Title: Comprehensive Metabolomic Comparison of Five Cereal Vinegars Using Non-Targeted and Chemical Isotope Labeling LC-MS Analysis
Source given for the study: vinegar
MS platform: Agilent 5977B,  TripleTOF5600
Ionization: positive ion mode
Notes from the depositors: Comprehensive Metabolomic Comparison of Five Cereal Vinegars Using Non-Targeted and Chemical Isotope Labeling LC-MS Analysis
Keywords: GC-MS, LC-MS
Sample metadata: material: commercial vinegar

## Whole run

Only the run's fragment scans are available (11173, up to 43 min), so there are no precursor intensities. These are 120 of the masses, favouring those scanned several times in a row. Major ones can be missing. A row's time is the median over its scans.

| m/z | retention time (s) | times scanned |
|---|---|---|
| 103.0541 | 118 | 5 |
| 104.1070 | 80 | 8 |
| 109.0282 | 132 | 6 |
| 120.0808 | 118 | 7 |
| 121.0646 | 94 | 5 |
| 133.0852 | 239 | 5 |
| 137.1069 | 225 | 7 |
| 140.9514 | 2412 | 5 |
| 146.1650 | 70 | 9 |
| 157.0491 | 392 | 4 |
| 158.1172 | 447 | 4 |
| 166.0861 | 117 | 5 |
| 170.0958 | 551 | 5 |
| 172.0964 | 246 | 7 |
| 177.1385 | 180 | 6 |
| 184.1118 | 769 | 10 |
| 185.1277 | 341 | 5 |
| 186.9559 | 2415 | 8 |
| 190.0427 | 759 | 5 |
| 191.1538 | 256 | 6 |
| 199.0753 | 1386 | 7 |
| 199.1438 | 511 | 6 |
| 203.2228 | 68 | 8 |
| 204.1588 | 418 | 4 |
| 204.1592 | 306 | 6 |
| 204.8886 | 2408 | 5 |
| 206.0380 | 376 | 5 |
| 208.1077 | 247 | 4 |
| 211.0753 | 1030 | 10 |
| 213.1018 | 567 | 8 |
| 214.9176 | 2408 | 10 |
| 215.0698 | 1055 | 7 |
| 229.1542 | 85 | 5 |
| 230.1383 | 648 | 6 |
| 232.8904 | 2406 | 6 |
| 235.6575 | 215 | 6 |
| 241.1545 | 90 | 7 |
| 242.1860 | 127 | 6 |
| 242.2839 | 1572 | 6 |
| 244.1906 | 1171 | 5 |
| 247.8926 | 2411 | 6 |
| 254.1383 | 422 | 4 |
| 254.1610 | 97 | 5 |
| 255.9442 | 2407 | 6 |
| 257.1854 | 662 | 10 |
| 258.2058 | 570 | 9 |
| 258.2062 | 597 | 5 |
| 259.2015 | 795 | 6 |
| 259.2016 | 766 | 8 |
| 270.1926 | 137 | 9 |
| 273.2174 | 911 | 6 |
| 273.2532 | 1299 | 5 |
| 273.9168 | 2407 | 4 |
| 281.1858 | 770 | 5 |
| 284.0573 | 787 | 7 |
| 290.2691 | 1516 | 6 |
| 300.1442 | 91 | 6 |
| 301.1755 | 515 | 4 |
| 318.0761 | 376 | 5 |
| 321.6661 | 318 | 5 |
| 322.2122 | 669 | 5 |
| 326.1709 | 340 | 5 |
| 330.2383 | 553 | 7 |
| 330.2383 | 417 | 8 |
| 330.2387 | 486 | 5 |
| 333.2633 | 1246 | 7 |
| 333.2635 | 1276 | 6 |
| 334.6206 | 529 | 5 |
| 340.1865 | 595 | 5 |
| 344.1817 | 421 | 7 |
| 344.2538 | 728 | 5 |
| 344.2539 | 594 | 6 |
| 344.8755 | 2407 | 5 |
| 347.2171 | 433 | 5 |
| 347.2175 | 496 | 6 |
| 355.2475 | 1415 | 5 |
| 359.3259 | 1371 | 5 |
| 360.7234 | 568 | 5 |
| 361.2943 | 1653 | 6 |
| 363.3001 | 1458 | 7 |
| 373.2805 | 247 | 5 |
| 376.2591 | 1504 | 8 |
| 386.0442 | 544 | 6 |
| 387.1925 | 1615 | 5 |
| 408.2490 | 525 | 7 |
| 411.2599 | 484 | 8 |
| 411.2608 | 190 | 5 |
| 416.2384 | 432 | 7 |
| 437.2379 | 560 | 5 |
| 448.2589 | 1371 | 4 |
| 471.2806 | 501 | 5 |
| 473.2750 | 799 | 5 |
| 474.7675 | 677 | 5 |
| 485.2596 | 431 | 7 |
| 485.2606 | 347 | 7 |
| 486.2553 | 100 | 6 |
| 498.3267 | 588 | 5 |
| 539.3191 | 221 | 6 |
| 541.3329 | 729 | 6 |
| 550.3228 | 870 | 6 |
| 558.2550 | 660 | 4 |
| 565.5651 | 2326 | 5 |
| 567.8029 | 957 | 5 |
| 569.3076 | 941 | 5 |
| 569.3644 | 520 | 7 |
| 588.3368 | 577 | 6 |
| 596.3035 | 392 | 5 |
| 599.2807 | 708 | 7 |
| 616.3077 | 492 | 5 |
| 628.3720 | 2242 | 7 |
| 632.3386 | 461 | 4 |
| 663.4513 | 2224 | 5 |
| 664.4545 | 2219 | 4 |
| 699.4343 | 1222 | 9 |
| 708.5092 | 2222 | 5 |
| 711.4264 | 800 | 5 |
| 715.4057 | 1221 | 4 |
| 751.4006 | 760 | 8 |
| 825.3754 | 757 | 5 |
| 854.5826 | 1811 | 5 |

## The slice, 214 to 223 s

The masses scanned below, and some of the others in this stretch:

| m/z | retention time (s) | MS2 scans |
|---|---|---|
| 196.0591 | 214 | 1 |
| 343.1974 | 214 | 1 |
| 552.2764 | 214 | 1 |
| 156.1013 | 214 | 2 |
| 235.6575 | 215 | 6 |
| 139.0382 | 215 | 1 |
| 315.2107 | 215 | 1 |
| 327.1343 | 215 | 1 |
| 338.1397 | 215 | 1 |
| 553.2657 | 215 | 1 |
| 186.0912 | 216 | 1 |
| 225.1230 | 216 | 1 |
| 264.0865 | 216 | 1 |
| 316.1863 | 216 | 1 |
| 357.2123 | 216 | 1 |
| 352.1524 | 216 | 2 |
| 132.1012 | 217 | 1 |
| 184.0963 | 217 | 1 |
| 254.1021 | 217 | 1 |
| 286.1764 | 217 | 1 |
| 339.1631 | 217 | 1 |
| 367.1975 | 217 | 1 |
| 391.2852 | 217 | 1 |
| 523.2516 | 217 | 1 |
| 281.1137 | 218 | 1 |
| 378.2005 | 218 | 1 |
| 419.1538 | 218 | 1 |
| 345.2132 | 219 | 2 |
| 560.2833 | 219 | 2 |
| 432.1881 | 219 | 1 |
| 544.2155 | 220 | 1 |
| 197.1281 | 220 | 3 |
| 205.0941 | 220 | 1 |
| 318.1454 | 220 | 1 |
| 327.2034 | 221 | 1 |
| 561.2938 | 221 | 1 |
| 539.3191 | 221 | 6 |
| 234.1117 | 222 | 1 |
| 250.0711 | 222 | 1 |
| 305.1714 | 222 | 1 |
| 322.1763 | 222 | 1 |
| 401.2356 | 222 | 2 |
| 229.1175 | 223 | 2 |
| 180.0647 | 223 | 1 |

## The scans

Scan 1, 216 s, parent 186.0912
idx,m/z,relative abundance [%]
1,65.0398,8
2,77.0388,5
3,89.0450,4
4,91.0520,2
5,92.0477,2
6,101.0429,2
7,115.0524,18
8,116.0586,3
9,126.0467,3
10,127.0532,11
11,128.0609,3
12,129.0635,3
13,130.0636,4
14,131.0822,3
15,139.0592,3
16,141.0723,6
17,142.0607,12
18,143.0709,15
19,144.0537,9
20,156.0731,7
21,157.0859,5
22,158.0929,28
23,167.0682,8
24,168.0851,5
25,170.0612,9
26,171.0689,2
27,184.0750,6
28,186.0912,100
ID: Ion C12H12NO+, likely [M+H]+ of C12H11NO; structure open.

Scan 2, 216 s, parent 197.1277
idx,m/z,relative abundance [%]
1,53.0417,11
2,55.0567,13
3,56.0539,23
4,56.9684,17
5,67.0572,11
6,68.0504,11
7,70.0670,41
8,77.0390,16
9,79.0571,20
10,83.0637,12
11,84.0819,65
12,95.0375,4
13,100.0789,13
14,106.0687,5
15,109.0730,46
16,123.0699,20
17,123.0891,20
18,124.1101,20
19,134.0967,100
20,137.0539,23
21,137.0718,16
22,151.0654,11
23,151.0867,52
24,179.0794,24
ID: Ion C10H17N2O2+, likely [M+H]+ of C10H16N2O2; structure open. Some main peaks are unassigned, so the spectrum may be mixed.

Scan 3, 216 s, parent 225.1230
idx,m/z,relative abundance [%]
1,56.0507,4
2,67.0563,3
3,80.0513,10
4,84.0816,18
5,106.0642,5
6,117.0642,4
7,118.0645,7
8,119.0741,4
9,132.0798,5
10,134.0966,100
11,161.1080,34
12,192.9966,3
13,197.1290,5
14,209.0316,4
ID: Ion formula probably C11H17N2O3+.
Peak assignments: 84.0816 C5H10N+ | 106.0642 C7H8N+ | 118.0645 C8H8N+ | 132.0798 C9H10N+ loss of C2H7NO3 | 134.0966 C9H12N+ loss of C2H5NO3 | 161.1080 C10H13N2+ loss of CH2O2 + H2O | 197.1290 C10H17N2O2+ loss of CO

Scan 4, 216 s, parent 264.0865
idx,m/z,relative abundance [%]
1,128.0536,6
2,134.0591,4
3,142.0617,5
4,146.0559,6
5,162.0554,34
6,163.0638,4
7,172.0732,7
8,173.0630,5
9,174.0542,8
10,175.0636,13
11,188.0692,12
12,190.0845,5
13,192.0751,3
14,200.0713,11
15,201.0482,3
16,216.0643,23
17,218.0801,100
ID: Ion C13H14NO5+, likely [M+H]+ of C13H13NO5; structure open.
Peak assignments: 134.0591 C8H8NO+ | 162.0554 C9H8NO2+ | 174.0542 C10H8NO2+ loss of C3H6O3 | 175.0636 C10H9NO2+• | 200.0713 C12H10NO2+ loss of CH2O2 + H2O | 216.0643 C12H10NO3+ loss of CH4O2 | 218.0801 C12H12NO3+ loss of CH2O2

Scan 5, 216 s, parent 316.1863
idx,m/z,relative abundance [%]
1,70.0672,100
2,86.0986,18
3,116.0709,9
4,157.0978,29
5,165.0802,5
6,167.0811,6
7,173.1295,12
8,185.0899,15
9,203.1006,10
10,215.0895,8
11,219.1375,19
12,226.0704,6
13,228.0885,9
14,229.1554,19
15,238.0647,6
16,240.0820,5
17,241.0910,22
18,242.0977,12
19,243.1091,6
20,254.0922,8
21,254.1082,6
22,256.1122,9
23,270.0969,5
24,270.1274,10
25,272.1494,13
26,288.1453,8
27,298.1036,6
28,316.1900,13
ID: Ion formula probably C14H26N3O5+.

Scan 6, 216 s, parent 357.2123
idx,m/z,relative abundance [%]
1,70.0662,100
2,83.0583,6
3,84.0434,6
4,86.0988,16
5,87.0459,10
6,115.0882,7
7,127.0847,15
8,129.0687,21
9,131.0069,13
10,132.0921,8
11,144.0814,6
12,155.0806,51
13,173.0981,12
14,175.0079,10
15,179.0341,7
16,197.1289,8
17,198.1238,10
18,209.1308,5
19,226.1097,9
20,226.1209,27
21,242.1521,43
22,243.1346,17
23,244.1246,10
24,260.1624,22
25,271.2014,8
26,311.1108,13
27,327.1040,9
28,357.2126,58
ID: Ion formula probably C16H29N4O5+.
Peak assignments: 70.0662 C4H8N+ | 144.0814 C10H10N+ | 155.0806 C7H11N2O2+ | 179.0341 C9H7O4+ | 197.1289 C10H17N2O2+ | 198.1238 C9H16N3O2+ | 243.1346 C11H19N2O4+ | 271.2014 C14H27N2O3+ loss of C2H2N2O2 | 357.2126 C16H29N4O5+ (precursor)

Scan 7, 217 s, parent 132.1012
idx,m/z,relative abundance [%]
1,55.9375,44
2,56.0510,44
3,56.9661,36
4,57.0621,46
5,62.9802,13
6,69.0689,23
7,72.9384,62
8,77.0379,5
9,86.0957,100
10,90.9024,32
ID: [M+H]+ of C6H13NO2; a weak lead is Isoleucine, CCC(C)C(N)C(=O)O or something close to it. Some main peaks are unassigned, so the spectrum may be mixed.

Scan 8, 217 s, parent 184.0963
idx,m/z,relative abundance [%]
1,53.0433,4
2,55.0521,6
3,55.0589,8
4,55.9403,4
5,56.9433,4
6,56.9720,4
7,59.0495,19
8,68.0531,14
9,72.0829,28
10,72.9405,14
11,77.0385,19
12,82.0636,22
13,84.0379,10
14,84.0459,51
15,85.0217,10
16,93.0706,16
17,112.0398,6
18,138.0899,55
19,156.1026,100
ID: Ion formula probably C9H14NO3+. The call may need more than this one scan.

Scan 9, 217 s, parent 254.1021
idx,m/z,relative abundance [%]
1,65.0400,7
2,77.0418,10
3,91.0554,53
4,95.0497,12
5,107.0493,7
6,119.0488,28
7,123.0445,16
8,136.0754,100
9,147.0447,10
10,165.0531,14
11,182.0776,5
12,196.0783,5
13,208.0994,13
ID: Tentatively N-Lactoyl-tyrosine (N-Lac-Tyr), CC(O)C(=O)NC(Cc1ccc(O)cc1)C(=O)O (C12H15NO5, [M+H]+). Likely class: Carboxylic acids and derivatives.
Ranked candidates for C12H15NO5 [M+H]+: 0.65 N-Lactoyl-tyrosine (N-Lac-Tyr), CC(O)C(=O)NC(Cc1ccc(O)cc1)C(=O)O | 0.35 none of these
Peak assignments: 91.0554 C7H7+ | 95.0497 C6H7O+ | 107.0493 C7H7O+ | 119.0488 C8H7O+ | 123.0445 C7H7O2+ | 136.0754 C8H10NO+ | 147.0447 C9H7O2+

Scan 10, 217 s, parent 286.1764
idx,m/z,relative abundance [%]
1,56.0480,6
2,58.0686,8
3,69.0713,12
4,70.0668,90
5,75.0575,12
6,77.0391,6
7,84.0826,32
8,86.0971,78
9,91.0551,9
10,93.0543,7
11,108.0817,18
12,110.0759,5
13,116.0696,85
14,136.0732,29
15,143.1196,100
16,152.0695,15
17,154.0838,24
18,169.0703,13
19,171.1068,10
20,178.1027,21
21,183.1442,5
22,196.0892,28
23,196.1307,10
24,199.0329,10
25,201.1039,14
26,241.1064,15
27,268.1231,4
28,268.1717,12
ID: By mass alone: 116.0696 C5H10NO2+, 108.0817 C7H10N+, 93.0543 C3H9O3+, 91.0551 C7H7+, 86.0971 C5H12N+, 77.0391 C6H5+. Possible markers: 86.0971 (leucine or isoleucine immonium). No confident formula. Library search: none.

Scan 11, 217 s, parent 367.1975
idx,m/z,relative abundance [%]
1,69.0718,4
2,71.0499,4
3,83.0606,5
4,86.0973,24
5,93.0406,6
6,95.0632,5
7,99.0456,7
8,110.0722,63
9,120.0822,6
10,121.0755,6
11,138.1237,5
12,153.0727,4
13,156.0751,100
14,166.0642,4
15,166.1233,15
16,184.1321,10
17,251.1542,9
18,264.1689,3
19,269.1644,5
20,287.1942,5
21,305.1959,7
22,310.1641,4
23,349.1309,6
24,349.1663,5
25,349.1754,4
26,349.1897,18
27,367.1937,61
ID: Neutral losses: H2O to 349.1897. By mass alone: 86.0973 C5H12N+, 83.0606 C4H7N2+. Possible markers: 86.0973 (leucine or isoleucine immonium). Candidate ion formulas, none certain: C18H23N8O+, score 0.09. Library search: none.

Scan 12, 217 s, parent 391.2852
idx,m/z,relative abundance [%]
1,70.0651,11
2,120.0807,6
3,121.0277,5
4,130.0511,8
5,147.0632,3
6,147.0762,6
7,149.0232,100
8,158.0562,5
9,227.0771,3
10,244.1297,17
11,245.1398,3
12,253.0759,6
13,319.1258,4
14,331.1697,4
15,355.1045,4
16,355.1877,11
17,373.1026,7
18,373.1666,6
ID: By mass alone: 147.0762 C5H11N2O3+, 120.0807 C8H10N+, 70.0651 C4H8N+. No confident formula. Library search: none.

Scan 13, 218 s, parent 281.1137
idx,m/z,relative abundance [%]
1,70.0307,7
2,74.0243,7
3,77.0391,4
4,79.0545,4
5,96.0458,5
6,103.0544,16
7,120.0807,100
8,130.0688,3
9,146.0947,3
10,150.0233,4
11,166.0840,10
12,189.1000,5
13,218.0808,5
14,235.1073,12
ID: Tentatively beta-aspartyl-phenylalanine, NC(CC(=O)NC(Cc1ccccc1)C(=O)O)C(=O)O (C13H16N2O5, [M+H]+).
Ranked candidates for C13H16N2O5 [M+H]+: 0.51 beta-aspartyl-phenylalanine, NC(CC(=O)NC(Cc1ccccc1)C(=O)O)C(=O)O | 0.06 Asp-Phe, NC(CC(=O)O)C(=O)NC(Cc1ccccc1)C(=O)O | 0.43 none of these
Peak assignments: 74.0243 C2H4NO2+ | 103.0544 C8H7+ | 120.0807 C8H10N+ | 218.0808 C12H12NO3+ loss of CH5NO2 | 235.1073 C12H15N2O3+ loss of CH2O2

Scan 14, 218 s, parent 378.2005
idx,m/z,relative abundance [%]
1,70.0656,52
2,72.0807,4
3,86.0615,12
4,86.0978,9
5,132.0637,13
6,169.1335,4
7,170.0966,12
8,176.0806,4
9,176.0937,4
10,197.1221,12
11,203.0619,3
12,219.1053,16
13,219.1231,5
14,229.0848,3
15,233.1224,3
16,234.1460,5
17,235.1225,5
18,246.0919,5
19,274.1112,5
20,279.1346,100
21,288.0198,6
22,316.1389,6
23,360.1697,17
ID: By mass alone: 170.0966 C12H12N+, 70.0656 C4H8N+. Possible markers: 70.0656 (proline immonium). No confident formula. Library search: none.

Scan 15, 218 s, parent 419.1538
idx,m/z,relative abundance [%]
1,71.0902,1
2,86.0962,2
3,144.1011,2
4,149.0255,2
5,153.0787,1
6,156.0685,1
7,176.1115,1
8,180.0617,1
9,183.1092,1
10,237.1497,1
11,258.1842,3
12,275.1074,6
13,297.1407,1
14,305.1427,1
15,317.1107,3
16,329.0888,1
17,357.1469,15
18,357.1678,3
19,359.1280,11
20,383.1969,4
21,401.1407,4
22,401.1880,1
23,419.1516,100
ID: Candidate ion formulas, none certain: C20H21F2N4O4+, score 0.52; C20H24FN4O3S+, score 0.48. The first would be C20H20F2N4O4 as [M+H]+. If C20H21F2N4O4+: assigned product ions: 401.1407 C20H19F2N4O3+, 317.1107 C17H15F2N2O2+, 183.1092 C4H15N4O4+, 180.0617 C10H8F2N+, 86.0962 C5H12N+. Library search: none.

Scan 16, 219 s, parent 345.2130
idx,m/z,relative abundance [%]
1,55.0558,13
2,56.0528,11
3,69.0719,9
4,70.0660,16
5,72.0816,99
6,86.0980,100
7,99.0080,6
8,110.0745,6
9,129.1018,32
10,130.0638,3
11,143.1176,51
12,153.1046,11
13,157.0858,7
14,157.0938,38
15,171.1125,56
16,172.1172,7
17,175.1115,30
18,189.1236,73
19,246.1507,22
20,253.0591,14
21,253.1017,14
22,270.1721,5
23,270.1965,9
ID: Ion C15H29N4O5+, likely [M+H]+ of C15H28N4O5; structure open.
Ranked candidates for C15H28N4O5 [M+H]+: 0.07 CCC(C)C(NC(=O)CN)C(=O)NC(C(=O)NCC(=O)O)C(C)C (in silico) | 0.06 CCC(C)C(N)C(=O)NCC(=O)NC(C(=O)NCC(=O)O)C(C)C (in silico) | 0.87 none of these
Peak assignments: 70.0660 C4H8N+ | 72.0816 C4H10N+ | 99.0080 C4H3O3+ | 129.1018 C6H13N2O+ | 143.1176 C7H15N2O+ | 157.0858 C8H13O3+ | 171.1125 C8H15N2O2+ | 175.1115 C12H15O+ | 189.1236 C8H17N2O3+ | 270.1721 C14H24NO4+ loss of CH5N3O

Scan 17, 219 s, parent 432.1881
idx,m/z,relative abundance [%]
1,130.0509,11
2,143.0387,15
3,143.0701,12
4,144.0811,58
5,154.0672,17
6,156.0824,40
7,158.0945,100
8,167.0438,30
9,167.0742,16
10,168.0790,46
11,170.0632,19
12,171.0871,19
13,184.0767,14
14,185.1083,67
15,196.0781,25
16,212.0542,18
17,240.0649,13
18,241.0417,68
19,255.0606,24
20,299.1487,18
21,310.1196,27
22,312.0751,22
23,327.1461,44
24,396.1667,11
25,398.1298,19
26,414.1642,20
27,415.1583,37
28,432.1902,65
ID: Neutral losses: 2 H2O to 396.1667. By mass alone: 171.0871 C6H11N4O2+, 144.0811 C10H10N+, 130.0509 C5H8NO3+. No confident formula. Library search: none.

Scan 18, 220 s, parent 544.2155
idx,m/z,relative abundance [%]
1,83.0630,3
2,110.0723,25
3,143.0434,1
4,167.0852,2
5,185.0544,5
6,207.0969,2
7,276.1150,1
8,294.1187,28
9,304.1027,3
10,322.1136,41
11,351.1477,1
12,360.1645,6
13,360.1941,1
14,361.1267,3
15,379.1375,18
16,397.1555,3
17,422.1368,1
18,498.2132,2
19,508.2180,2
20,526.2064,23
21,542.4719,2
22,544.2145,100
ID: Ion C24H30N7O8+, likely [M+H]+ of C24H29N7O8; structure open.
Peak assignments: 110.0723 C5H8N3+ | 167.0852 C13H11+ | 322.1136 C13H16N5O5+ | 498.2132 C23H28N7O6+ loss of CH2O2 | 526.2064 C24H28N7O7+ loss of H2O | 544.2145 C24H30N7O8+ (precursor)

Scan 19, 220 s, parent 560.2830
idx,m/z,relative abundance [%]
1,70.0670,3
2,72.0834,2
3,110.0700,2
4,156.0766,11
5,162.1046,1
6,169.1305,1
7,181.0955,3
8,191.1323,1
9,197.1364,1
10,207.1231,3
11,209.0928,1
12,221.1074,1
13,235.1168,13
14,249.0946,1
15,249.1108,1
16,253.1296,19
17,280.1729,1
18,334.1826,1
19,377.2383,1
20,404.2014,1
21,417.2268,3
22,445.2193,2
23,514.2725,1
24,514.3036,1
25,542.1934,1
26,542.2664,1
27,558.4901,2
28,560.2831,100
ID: Ion C26H38N7O7+, likely [M+H]+ of C26H37N7O7; structure open.
Peak assignments: 156.0766 C6H10N3O2+ | 209.0928 C10H13N2O3+ | 221.1074 C15H13N2+ | 249.0946 C6H13N6O5+ | 280.1729 C8H22N7O4+ | 445.2193 C21H29N6O5+ | 560.2831 C26H38N7O7+ (precursor)

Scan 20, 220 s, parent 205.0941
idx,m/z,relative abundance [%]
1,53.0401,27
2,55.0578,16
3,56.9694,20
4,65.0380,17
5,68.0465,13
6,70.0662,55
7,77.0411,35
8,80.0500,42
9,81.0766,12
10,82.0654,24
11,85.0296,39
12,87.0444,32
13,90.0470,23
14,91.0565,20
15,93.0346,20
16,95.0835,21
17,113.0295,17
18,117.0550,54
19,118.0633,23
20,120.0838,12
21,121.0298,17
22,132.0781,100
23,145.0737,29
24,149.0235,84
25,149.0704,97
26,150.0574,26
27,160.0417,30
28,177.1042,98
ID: Composition C9H14N2NaO2+; not identified further. Another ion of the same compound would help confirm this.
Peak assignments: 65.0380 C5H5+ | 68.0465 C2H7NNa+ | 70.0662 C4H8N+ | 80.0500 C5H6N+ | 82.0654 C5H8N+ | 85.0296 C4H5O2+ | 87.0444 C4H7O2+ | 90.0470 C7H6+• | 93.0346 C6H5O+ | 118.0633 C6H9NNa+ loss of C3H5NO2 | 132.0781 C7H11NNa+ loss of C2H3NO2 | 145.0737 C7H10N2Na+ loss of C2H4O2 | 149.0704 C8H9N2O+

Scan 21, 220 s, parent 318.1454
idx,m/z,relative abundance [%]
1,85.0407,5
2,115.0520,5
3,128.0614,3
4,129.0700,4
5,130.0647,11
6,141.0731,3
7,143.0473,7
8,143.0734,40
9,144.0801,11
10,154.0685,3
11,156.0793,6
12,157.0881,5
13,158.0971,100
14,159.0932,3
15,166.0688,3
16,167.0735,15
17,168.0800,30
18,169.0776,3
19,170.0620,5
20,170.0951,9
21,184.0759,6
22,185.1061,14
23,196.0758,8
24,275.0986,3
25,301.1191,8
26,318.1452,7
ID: Ion C16H20N3O4+, likely [M+H]+ of C16H19N3O4; structure open. Likely class: Harmala alkaloids.
Ranked candidates for C16H19N3O4 [M+H]+: 0.19 CC1NC(C(=O)NC(CO)C(=O)O)Cc2c1[nH]c1ccccc21 (in silico) | 0.81 none of these
Peak assignments: 85.0407 C3H5N2O+ | 130.0647 C9H8N+ | 143.0734 C10H9N+• | 144.0801 C10H10N+ | 158.0971 C11H12N+ | 167.0735 C12H9N+• | 168.0800 C12H10N+ | 184.0759 C12H10NO+ | 196.0758 C13H10NO+ | 301.1191 C16H17N2O4+ loss of NH3 | 318.1452 C16H20N3O4+ (precursor)

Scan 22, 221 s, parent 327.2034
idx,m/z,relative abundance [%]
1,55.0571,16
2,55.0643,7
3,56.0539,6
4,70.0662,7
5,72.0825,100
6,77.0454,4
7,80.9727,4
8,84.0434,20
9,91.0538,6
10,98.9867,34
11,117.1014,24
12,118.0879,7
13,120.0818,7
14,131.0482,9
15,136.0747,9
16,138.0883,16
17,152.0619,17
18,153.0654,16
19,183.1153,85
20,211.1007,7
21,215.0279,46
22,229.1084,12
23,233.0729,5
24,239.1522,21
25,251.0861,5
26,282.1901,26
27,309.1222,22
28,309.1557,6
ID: Ion formula probably C15H27N4O4+. Another ion of the same compound would help confirm this.

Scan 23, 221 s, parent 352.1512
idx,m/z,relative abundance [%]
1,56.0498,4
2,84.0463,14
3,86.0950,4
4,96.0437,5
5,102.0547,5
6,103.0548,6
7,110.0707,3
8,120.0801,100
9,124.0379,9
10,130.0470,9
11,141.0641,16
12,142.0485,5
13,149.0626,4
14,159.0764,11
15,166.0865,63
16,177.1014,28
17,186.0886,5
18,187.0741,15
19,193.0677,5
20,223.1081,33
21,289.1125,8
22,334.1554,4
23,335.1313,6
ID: [M+H]+ of C16H21N3O6; a weak lead is Glu-Gly-Phe, NC(CCC(=O)O)C(=O)NCC(=O)NC(Cc1ccccc1)C(=O)O or something close to it.
Ranked candidates for C16H21N3O6 [M+H]+: 0.22 Glu-Gly-Phe, NC(CCC(=O)O)C(=O)NCC(=O)NC(Cc1ccccc1)C(=O)O | 0.06 NC(CCC(=O)NCC(=O)NC(Cc1ccccc1)C(=O)O)C(=O)O (in silico) | 0.72 none of these
Peak assignments: 56.0498 C3H6N+ | 96.0437 C5H6NO+ | 102.0547 C4H8NO2+ | 103.0548 C8H7+ | 120.0801 C8H10N+ | 159.0764 C6H11N2O3+ | 166.0865 C9H12NO2+ | 177.1014 C10H13N2O+ | 186.0886 C7H12N3O3+ | 187.0741 C10H9N3O+• | 223.1081 C11H15N2O3+

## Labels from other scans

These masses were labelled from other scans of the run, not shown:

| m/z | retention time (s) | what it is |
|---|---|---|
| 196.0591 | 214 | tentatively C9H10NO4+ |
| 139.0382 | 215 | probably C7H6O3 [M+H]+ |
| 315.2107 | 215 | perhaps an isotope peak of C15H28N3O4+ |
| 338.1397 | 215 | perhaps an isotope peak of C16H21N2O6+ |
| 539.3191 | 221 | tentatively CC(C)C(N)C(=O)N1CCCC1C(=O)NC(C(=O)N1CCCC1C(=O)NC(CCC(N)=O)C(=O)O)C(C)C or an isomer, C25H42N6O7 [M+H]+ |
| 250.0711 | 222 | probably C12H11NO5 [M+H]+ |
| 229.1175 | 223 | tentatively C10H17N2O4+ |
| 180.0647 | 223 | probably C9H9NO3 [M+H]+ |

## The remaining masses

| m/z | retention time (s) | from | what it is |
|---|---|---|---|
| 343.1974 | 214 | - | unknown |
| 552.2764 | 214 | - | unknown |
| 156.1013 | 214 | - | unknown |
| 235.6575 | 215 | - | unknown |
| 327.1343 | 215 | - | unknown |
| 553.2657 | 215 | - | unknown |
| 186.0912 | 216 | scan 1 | probably C12H11NO [M+H]+ |
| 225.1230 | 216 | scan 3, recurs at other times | tentatively C11H17N2O3+ (perhaps background, or a peak's tail) |
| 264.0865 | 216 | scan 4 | probably C13H13NO5 [M+H]+ |
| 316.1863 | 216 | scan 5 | tentatively C14H26N3O5+ |
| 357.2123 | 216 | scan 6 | tentatively C16H29N4O5+ |
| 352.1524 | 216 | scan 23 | tentatively Glu-Gly-Phe or an isomer, C16H21N3O6 [M+H]+ |
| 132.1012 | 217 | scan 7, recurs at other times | tentatively Isoleucine or an isomer, C6H13NO2 [M+H]+ (the spectrum may be mixed) (perhaps background, or a peak's tail) |
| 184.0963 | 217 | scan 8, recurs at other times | tentatively C9H14NO3+ (perhaps background, or a peak's tail) |
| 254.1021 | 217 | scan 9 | tentatively N-Lactoyl-tyrosine (N-Lac-Tyr), C12H15NO5 [M+H]+ |
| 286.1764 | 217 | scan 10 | unknown |
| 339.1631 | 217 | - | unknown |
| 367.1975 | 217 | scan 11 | unknown |
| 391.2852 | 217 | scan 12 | unknown |
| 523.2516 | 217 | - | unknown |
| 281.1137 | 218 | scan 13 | tentatively beta-aspartyl-phenylalanine, C13H16N2O5 [M+H]+ |
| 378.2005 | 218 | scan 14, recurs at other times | unknown (perhaps background, or a peak's tail) |
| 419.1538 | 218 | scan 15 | unknown |
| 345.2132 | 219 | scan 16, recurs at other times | probably C15H28N4O5 [M+H]+ (perhaps background, or a peak's tail) |
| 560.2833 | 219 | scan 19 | probably C26H37N7O7 [M+H]+ |
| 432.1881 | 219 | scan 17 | unknown |
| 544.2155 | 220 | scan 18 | probably C24H29N7O8 [M+H]+ |
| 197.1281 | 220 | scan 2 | probably C10H16N2O2 [M+H]+ (the spectrum may be mixed) |
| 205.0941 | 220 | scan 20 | probably C9H14N2NaO2+ |
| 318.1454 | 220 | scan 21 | probably C16H19N3O4 [M+H]+ |
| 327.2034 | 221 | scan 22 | tentatively C15H27N4O4+ |
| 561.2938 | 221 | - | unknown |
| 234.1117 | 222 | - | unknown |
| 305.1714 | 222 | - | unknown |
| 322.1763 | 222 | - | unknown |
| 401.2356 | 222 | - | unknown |